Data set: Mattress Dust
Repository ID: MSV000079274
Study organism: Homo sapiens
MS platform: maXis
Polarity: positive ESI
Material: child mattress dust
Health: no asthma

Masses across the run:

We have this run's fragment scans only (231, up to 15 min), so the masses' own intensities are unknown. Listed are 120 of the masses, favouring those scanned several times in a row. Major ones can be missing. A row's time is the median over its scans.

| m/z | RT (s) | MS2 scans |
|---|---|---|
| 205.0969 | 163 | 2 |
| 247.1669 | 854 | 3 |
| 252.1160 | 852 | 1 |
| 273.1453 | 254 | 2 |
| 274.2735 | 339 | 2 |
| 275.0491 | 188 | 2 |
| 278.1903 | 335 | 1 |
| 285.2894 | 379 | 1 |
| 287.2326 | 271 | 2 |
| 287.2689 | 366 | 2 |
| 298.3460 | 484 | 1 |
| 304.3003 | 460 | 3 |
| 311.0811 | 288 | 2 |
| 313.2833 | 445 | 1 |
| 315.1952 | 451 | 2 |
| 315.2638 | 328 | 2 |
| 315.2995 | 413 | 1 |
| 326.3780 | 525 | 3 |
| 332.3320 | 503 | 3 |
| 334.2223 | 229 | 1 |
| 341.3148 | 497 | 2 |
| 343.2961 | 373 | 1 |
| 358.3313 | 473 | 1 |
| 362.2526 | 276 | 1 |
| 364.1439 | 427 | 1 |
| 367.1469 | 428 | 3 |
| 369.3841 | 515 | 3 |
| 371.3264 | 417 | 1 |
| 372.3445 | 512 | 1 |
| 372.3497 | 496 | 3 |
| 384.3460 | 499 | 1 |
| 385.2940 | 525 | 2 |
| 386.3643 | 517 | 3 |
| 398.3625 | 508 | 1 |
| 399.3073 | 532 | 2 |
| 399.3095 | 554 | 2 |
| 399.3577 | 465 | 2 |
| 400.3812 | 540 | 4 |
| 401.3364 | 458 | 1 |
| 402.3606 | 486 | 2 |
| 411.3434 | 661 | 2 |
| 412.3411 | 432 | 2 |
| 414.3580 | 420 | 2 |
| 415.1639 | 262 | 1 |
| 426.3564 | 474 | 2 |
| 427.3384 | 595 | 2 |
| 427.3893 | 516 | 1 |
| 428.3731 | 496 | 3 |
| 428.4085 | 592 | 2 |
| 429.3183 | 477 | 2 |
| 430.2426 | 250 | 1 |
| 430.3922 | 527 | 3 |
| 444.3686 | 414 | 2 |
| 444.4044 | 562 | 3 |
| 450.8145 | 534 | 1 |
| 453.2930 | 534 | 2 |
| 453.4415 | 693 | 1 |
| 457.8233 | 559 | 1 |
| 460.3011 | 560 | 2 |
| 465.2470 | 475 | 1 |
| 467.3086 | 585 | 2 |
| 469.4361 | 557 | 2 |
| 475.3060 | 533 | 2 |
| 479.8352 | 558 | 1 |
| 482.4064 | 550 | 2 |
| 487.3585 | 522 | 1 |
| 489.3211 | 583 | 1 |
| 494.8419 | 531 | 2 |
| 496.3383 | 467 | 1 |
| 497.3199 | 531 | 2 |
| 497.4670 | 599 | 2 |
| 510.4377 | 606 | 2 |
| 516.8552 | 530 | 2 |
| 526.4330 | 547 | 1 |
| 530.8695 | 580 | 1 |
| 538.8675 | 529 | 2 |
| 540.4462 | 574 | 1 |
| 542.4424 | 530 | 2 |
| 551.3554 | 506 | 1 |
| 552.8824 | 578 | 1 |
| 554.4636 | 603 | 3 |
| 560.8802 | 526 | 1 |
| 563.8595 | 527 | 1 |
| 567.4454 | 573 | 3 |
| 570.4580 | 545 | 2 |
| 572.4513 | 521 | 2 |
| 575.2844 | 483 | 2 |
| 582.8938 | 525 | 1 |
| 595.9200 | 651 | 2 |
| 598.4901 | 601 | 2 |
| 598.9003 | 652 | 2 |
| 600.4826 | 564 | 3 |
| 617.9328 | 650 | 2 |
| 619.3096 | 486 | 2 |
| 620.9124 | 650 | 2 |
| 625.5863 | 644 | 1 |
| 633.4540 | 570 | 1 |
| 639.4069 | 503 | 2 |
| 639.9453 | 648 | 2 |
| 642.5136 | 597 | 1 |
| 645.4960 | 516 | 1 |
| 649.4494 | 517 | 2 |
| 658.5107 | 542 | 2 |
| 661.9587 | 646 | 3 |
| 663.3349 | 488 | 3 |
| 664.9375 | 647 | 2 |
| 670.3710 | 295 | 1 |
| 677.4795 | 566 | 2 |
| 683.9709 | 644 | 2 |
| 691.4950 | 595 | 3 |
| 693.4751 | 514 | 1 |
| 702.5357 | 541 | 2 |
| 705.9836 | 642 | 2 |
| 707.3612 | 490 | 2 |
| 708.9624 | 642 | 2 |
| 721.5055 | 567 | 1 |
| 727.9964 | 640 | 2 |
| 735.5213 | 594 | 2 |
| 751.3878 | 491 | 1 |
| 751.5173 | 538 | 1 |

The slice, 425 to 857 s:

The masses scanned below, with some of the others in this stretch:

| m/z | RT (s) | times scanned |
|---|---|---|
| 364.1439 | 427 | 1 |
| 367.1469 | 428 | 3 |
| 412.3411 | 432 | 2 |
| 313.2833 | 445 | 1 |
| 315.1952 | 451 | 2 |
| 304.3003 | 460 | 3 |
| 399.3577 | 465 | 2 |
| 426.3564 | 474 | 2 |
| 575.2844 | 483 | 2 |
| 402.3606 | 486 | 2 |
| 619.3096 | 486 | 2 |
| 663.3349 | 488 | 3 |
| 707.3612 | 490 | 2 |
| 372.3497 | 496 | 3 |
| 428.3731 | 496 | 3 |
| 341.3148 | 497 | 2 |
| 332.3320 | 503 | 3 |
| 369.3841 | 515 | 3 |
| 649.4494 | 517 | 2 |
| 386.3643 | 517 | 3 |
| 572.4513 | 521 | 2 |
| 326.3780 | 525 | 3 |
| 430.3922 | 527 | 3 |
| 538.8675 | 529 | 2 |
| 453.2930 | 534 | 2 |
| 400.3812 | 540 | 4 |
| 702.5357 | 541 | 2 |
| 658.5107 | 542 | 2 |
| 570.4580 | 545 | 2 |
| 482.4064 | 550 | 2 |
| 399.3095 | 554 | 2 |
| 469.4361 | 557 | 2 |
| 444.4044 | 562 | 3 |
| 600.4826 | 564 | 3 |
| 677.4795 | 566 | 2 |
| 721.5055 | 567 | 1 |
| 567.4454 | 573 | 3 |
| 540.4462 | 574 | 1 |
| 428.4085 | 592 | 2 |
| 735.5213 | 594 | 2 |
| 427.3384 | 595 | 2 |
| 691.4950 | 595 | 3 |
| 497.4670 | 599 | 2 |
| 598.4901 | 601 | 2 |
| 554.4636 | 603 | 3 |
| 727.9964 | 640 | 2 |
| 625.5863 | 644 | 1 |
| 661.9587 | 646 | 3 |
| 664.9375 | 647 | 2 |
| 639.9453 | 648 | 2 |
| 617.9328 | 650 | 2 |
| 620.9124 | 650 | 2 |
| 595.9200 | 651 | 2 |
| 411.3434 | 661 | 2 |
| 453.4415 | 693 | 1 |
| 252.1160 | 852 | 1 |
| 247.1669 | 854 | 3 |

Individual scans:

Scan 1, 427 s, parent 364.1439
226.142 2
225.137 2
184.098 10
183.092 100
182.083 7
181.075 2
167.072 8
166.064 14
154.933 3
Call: Unknown.

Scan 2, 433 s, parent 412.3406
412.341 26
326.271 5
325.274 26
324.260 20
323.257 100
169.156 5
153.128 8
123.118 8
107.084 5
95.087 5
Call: Tentative formulas, best first: C24H46NO4+ 0.69. If right, neutral C24H45NO4, [M+H]+. If C24H46NO4+: fragment formulas: 326.271 C19H36NO3+, 325.274 C20H37O3+, 323.257 C20H35O3+, 153.128 C10H17O+, 123.118 C9H15+, 107.084 C8H11+.

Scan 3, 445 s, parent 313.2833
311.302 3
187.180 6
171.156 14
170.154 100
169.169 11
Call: Likely formula C18H36N2O2 ([M+H]+, ion C18H37N2O2+). Confidence 0.84.
Ranked candidates for C18H36N2O2 [M+H]+: N-[3-(7-oxooctylamino)propyl]heptanamide, CCCCCCC(=O)NCCCNCCCCCCC(C)=O: 0.06 | N-[2-(octanoylamino)ethyl]octanamide, CCCCCCCC(=O)NCCNC(=O)CCCCCCC: 0.04 | something else: 0.90
Assigned peaks: 169.169: C10H21N2+ | 170.154: C10H20NO+ | 187.180: C10H23N2O+

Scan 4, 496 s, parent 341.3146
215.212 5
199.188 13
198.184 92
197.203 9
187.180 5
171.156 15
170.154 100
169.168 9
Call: Tentative formulas, best first: C20H41N2O2+ 0.57. If right, neutral C20H40N2O2, [M+H]+. If C20H41N2O2+: fragments: 215.212 C12H27N2O+, 198.184 C12H24NO+, 197.203 C12H25N2+, 187.180 C10H23N2O+, 170.154 C10H20NO+, 169.168 C10H21N2+.

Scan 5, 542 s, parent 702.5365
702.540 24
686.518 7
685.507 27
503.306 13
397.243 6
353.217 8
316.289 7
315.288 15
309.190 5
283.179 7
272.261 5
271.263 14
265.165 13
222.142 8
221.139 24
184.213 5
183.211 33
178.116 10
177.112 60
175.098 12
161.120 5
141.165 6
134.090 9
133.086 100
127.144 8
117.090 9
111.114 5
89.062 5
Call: [M+NH4]+ of C35H72O12; a weak lead is CCCCCCCCCCCCCOCCOCCOCCOCCOCCOCCOCCOCCOCCOCCOCCO or something close to it. Confidence 0.51.
Ranked candidates for C35H72O12 [M+NH4]+: CCCCCCCCCCCCCOCCOCCOCCOCCOCCOCCOCCOCCOCCOCCOCCO: 0.41 | CC(C)CCCCCCCCCCOCCOCCOCCOCCOCCOCCOCCOCCOCCOCCOCCO: 0.07 | something else: 0.52
Assigned peaks: 117.090: C6H13O2+ | 133.086: C6H13O3+ | 141.165: C10H21+ | 175.098: C8H15O4+ | 177.112: C8H17O4+ | 183.211: C13H27+ | 221.139: C10H21O5+ | 265.165: C12H25O6+ | 271.263: C17H35O2+ | 272.261: C16H34NO2+ | 309.190: C14H29O7+ | 315.288: C19H39O3+ | 353.217: C16H33O8+ | 503.306: C22H47O12+ | 685.507: C35H73O12+ (NH3 lost) | 702.540: precursor

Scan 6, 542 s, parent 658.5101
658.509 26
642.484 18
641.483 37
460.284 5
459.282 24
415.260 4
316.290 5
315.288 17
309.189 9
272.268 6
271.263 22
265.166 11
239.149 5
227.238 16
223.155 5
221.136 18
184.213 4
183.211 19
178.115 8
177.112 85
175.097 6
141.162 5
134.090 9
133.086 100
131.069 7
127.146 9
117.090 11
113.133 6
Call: [M+NH4]+ of C33H68O11; a weak lead is C13-Alcohol-10-ethoxylate, CCCCCCCCCCCCCOCCOCCOCCOCCOCCOCCOCCOCCOCCOCCO or something close to it. Confidence 0.52.
Ranked candidates for C33H68O11 [M+NH4]+: C13-Alcohol-10-ethoxylate, CCCCCCCCCCCCCOCCOCCOCCOCCOCCOCCOCCOCCOCCOCCO: 0.41 | CC(C)CCCCCCCCCCOCCOCCOCCOCCOCCOCCOCCOCCOCCOCCO: 0.04 | something else: 0.55
Assigned peaks: 113.133: C8H17+ | 117.090: C6H13O2+ | 131.069: C6H11O3+ | 133.086: C6H13O3+ | 141.162: C10H21+ | 175.097: C8H15O4+ | 177.112: C8H17O4+ | 183.211: C13H27+ | 221.136: C10H21O5+ | 223.155: C10H23O5+ | 227.238: C15H31O+ | 239.149: C10H23O6+ | 265.166: C12H25O6+ | 271.263: C17H35O2+ | 309.189: C14H29O7+ | 315.288: C19H39O3+ | 459.282: C20H43O11+ | 641.483: C33H69O11+ (NH3 lost) | 658.509: precursor

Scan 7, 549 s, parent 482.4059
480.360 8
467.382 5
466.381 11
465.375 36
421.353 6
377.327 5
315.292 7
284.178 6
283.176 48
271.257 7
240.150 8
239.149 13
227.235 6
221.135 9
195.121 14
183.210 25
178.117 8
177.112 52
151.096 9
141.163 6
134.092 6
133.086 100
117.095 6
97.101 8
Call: Likely formula C25H52O7 ([M+NH4]+, ion C25H56NO7+). Confidence 0.85.
Ranked candidates for C25H52O7 [M+NH4]+: CCCCCCCCCCCCCOCCOCCOCCOCCOCCOCCO: 0.24 | CCCCCCCCCCCC(C)OCCOCCOCCOCCOCCOCCO (in silico): 0.08 | something else: 0.68
Assigned peaks: 97.101: C7H13+ | 141.163: C10H21+ | 151.096: C6H15O4+ | 183.210: C13H27+ | 195.121: C8H19O5+ | 227.235: C15H31O+ | 239.149: C10H23O6+ | 283.176: C12H27O7+ | 377.327: C21H45O5+ | 421.353: C23H49O6+ (C2H7NO lost) | 465.375: C25H53O7+ (NH3 lost)

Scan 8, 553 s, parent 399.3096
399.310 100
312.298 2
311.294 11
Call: [M+Na]+ of C21H44O5; a weak lead is 2-[2-[2-(2-tridecan-7-yloxyethoxy)ethoxy]ethoxy]ethanol, CCCCCCC(CCCCCC)OCCOCCOCCOCCO or something close to it. This ion alone may not settle the call. Confidence 0.52.
Assigned peaks: 311.294: C20H39O2+ | 399.310: precursor

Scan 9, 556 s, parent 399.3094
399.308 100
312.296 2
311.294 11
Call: [M+Na]+ of C21H44O5; a weak lead is 2-[2-[2-(2-tridecan-7-yloxyethoxy)ethoxy]ethoxy]ethanol, CCCCCCC(CCCCCC)OCCOCCOCCOCCO or something close to it. This ion alone may not settle the call. Confidence 0.52.
Assigned peaks: 311.294: C20H39O2+ | 399.308: precursor

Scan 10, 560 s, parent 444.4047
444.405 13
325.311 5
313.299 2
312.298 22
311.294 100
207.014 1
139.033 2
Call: Tentative composition C26H54NO4+. Confidence 0.68.
Ranked candidates for C26H54NO4 [M]+: CCCCCCCCCCCCCCCCCC(=O)OCC[N+](C)(C)CCOCCO (in silico): 0.11 | something else: 0.89
Assigned peaks: 311.294: C20H39O2+ | 325.311: C21H41O2+ | 444.405: precursor

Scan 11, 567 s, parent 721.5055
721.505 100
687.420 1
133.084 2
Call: Likely formula C36H74O12 ([M+Na]+, ion C36H74NaO12+). This ion alone may not settle the call. Confidence 0.91.
Assigned peaks: 133.084: C6H13O3+ | 721.505: precursor

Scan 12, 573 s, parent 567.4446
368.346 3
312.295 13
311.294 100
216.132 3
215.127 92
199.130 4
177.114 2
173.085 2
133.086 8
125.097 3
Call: Likely formula C30H62O9 ([M+H]+, ion C30H63O9+). A better scan would help confirm this. Confidence 0.81.
Ranked candidates for C30H62O9 [M+H]+: CCCCCCCCCCCCCCOCCOCCOCCOCCOCCOCCOCCOCCO: 0.39 | something else: 0.61
Assigned peaks: 133.086: C6H13O3+ | 215.127: C11H19O4+ | 311.294: C20H39O2+

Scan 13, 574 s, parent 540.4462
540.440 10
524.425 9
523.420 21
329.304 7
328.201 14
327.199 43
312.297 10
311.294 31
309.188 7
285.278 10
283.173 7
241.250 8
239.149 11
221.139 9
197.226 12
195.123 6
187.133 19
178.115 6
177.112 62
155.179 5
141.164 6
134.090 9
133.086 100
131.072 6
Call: Likely formula C28H58O8 ([M+NH4]+, ion C28H62NO8+). Confidence 0.85. Class: Organooxygen compounds. A better scan would help confirm this.
Ranked candidates for C28H58O8 [M+NH4]+: CCCCCCCCCCCCCCOCCOCCOCCOCCOCCOCCOCCO: 0.36 | something else: 0.64
Assigned peaks: 141.164: C10H21+ | 155.179: C11H23+ | 187.133: C10H19O3+ | 195.123: C8H19O5+ | 197.226: C14H29+ | 239.149: C10H23O6+ | 241.250: C16H33O+ | 283.173: C12H27O7+ | 285.278: C18H37O2+ | 327.199: C14H31O8+ | 523.420: C28H59O8+ (NH3 lost)

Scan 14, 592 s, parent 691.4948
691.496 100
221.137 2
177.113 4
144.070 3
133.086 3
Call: Likely formula C35H72O11 ([M+Na]+, ion C35H72NaO11+). This ion alone may not settle the call. Confidence 0.74.
Assigned peaks: 133.086: C6H13O3+ | 177.113: C8H17O4+ | 221.137: C10H21O5+ | 691.496: precursor

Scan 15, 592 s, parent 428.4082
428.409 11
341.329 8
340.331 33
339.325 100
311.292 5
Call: Likely formula C26H54NO3 ([M]+, ion C26H54NO3+). Confidence 0.81.
Ranked candidates for C26H54NO3 [M]+: CCCCCCCCCCCCCCCCCCCC(=O)OCC[N+](C)(C)CCO (in silico): 0.17 | something else: 0.83
Assigned peaks: 311.292: C20H39O2+ | 339.325: C22H43O2+ (C4H11NO lost) | 428.409: precursor

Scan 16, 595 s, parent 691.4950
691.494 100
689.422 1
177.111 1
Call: Tentative composition C35H72NaO11+. A better scan would help confirm this.

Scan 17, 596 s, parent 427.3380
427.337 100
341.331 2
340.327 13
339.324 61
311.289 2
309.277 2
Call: [M+Na]+ of C23H48O5; a weak lead is 2-[2-[2-(2-pentadecoxyethoxy)ethoxy]ethoxy]ethanol, CCCCCCCCCCCCCCCOCCOCCOCCOCCO or something close to it. This ion alone may not settle the call. Confidence 0.59.
Assigned peaks: 339.324: C22H43O2+ | 427.337: precursor

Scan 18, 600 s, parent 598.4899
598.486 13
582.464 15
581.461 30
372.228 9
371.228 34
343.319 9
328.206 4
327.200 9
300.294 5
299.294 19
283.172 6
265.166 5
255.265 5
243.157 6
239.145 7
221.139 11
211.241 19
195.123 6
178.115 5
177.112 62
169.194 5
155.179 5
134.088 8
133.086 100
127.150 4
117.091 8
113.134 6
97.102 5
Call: [M+NH4]+ of C31H64O9; a weak lead is CCCCCCCCCCCCCCCOCCOCCOCCOCCOCCOCCOCCOCCO or something close to it. Confidence 0.51. Class: Organooxygen compounds.
Ranked candidates for C31H64O9 [M+NH4]+: CCCCCCCCCCCCCCCOCCOCCOCCOCCOCCOCCOCCOCCO: 0.41 | something else: 0.59
Assigned peaks: 97.102: C7H13+ | 113.134: C8H17+ | 117.091: C6H13O2+ | 155.179: C11H23+ | 169.194: C12H25+ | 195.123: C8H19O5+ | 211.241: C15H31+ | 239.145: C17H19O+ | 243.157: C13H23O4+ | 255.265: C17H35O+ | 265.166: C12H25O6+ | 299.294: C19H39O2+ | 327.200: C14H31O8+ | 371.228: C16H35O9+ | 581.461: C31H65O9+ (NH3 lost) | 598.486: precursor

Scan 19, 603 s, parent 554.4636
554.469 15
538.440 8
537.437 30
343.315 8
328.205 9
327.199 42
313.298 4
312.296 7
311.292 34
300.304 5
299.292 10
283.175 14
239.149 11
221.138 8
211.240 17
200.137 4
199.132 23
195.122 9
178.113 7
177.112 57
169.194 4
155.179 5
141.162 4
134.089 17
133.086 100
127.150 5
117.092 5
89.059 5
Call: [M+NH4]+ of C29H60O8; a weak lead is CCCCCCCCCCCCCCCOCCOCCOCCOCCOCCOCCOCCO or something close to it. Confidence 0.53.
Assigned peaks: 117.092: C6H13O2+ | 127.150: C9H19+ | 141.162: C10H21+ | 155.179: C11H23+ | 195.122: C8H19O5+ | 199.132: C11H19O3+ | 211.240: C15H31+ | 239.149: C10H23O6+ | 283.175: C12H27O7+ | 299.292: C19H39O2+ | 327.199: C14H31O8+ | 537.437: C29H61O8+ (NH3 lost)

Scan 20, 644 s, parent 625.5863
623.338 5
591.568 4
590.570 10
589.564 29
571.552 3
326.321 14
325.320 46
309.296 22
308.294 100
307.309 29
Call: [M+H]+ of C38H76N2O4; a weak lead is CCCCCCC(O)CCCCCCCCCCC(=O)NCCNC(=O)CCCCCCCCCCC(O)CCCCCC or something close to it. Confidence 0.53. Class: Fatty Acyls.
Assigned peaks: 307.309: C20H39N2+ | 308.294: C20H38NO+ | 325.320: C20H41N2O+ | 589.564: C38H73N2O2+ (2 H2O lost)

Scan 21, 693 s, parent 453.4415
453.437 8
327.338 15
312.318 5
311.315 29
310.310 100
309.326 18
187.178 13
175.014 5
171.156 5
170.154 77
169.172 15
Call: [M+H]+ of C28H56N2O2; a weak lead is N-[2-(octanoylamino)ethyl]octadecanamide, CCCCCCCCCCCCCCCCCC(=O)NCCNC(=O)CCCCCCC or something close to it. Confidence 0.55.
Assigned peaks: 169.172: C10H21N2+ | 170.154: C10H20NO+ | 187.178: C10H23N2O+ | 309.326: C20H41N2+ | 310.310: C20H40NO+ | 327.338: C20H43N2O+ | 453.437: precursor

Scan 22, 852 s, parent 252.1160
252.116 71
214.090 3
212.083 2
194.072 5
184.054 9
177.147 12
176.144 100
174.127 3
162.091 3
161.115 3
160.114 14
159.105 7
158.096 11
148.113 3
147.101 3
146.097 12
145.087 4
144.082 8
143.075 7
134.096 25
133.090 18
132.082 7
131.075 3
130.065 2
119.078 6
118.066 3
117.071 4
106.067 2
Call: Tentative formulas, best first: C12H18N3OS+ 0.33.

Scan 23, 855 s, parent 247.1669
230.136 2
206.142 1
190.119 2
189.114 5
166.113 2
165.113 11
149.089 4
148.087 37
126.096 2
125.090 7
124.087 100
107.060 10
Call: Tentative composition C12H19N6+. Confidence 0.74.
Assigned peaks: 107.060: C6H7N2+ | 124.087: C6H10N3+ | 148.087: C8H10N3+ (C4H9N3 lost) | 165.113: C8H13N4+ (C4H6N2 lost) | 189.114: C10H13N4+ (C2H6N2 lost)

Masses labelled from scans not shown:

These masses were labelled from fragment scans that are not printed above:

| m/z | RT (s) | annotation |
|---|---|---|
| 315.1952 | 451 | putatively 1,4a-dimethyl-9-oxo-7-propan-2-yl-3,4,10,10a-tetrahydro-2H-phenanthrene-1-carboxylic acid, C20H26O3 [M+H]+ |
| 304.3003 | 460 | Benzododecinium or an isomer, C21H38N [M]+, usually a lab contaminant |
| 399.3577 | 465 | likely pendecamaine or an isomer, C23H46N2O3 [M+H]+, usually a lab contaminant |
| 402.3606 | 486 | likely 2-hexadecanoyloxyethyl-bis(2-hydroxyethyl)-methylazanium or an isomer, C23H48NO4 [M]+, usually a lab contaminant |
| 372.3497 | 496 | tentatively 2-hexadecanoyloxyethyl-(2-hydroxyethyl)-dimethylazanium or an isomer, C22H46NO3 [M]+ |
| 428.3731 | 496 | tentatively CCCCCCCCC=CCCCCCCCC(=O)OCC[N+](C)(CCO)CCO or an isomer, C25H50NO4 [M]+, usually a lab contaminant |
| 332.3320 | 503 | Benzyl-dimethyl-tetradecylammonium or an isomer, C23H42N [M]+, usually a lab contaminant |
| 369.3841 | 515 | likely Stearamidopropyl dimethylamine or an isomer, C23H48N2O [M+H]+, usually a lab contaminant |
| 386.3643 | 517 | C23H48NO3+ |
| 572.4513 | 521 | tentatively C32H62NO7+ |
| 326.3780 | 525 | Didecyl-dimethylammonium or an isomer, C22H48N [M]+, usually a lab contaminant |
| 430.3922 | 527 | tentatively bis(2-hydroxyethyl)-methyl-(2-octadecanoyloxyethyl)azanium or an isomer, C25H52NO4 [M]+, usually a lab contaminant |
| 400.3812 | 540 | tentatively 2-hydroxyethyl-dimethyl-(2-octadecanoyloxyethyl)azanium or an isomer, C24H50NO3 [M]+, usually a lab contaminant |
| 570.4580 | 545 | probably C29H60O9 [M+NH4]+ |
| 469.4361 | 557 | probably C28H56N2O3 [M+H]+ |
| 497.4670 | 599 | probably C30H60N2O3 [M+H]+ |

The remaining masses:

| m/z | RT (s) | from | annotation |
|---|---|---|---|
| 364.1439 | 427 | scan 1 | no label |
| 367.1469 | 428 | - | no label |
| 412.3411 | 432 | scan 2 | no label |
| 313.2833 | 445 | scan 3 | probably C18H36N2O2 [M+H]+ |
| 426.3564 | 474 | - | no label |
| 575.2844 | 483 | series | probably a PEG-type polymer or detergent, in a series 44.026 Da apart in neutral mass |
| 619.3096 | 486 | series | probably a PEG-type polymer or detergent, in a series 44.026 Da apart in neutral mass |
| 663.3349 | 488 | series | probably a PEG-type polymer or detergent, in a series 44.026 Da apart in neutral mass |
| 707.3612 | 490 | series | probably a PEG-type polymer or detergent, in a series 44.026 Da apart in neutral mass |
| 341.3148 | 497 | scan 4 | no label |
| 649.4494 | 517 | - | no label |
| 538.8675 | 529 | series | probably a PEG-type polymer or detergent, in a series 44.026 Da apart in neutral mass |
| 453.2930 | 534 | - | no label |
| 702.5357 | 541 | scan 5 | tentatively CCCCCCCCCCCCCOCCOCCOCCOCCOCCOCCOCCOCCOCCOCCOCCO or an isomer, C35H72O12 [M+NH4]+, usually a lab contaminant |
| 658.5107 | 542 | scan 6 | tentatively C13-Alcohol-10-ethoxylate or an isomer, C33H68O11 [M+NH4]+, usually a lab contaminant |
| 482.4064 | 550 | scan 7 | probably C25H52O7 [M+NH4]+ |
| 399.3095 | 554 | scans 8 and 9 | tentatively 2-[2-[2-(2-tridecan-7-yloxyethoxy)ethoxy]ethoxy]ethanol or an isomer, C21H44O5 [M+Na]+, usually a lab contaminant |
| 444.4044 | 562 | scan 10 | tentatively C26H54NO4+ |
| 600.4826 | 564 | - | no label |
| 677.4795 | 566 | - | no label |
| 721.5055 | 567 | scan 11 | probably C36H74O12 [M+Na]+ |
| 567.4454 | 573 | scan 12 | probably C30H62O9 [M+H]+ |
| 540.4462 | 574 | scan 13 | probably C28H58O8 [M+NH4]+ |
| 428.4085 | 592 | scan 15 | probably C26H54NO3 [M]+ |
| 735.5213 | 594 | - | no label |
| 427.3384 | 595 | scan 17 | tentatively 2-[2-[2-(2-pentadecoxyethoxy)ethoxy]ethoxy]ethanol or an isomer, C23H48O5 [M+Na]+, usually a lab contaminant |
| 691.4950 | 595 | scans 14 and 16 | probably C35H72O11 [M+Na]+ |
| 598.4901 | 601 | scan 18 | tentatively CCCCCCCCCCCCCCCOCCOCCOCCOCCOCCOCCOCCOCCO or an isomer, C31H64O9 [M+NH4]+, usually a lab contaminant |
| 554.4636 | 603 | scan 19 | tentatively CCCCCCCCCCCCCCCOCCOCCOCCOCCOCCOCCOCCO or an isomer, C29H60O8 [M+NH4]+, usually a lab contaminant |
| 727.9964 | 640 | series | probably a PEG-type polymer or detergent, in a series 44.026 Da apart in neutral mass |
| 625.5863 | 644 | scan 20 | tentatively CCCCCCC(O)CCCCCCCCCCC(=O)NCCNC(=O)CCCCCCCCCCC(O)CCCCCC or an isomer, C38H76N2O4 [M+H]+, usually a lab contaminant |
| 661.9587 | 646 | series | probably a PEG-type polymer or detergent, in a series 44.026 Da apart in neutral mass |
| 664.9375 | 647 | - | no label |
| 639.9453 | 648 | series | probably a PEG-type polymer or detergent, in a series 44.026 Da apart in neutral mass |
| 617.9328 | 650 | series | probably a PEG-type polymer or detergent, in a series 44.026 Da apart in neutral mass |
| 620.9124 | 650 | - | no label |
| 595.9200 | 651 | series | probably a PEG-type polymer or detergent, in a series 44.026 Da apart in neutral mass |
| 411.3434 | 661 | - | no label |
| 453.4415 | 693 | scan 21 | tentatively N-[2-(octanoylamino)ethyl]octadecanamide or an isomer, C28H56N2O2 [M+H]+, usually a lab contaminant |
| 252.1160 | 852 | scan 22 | no label |
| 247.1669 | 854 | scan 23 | tentatively C12H19N6+ |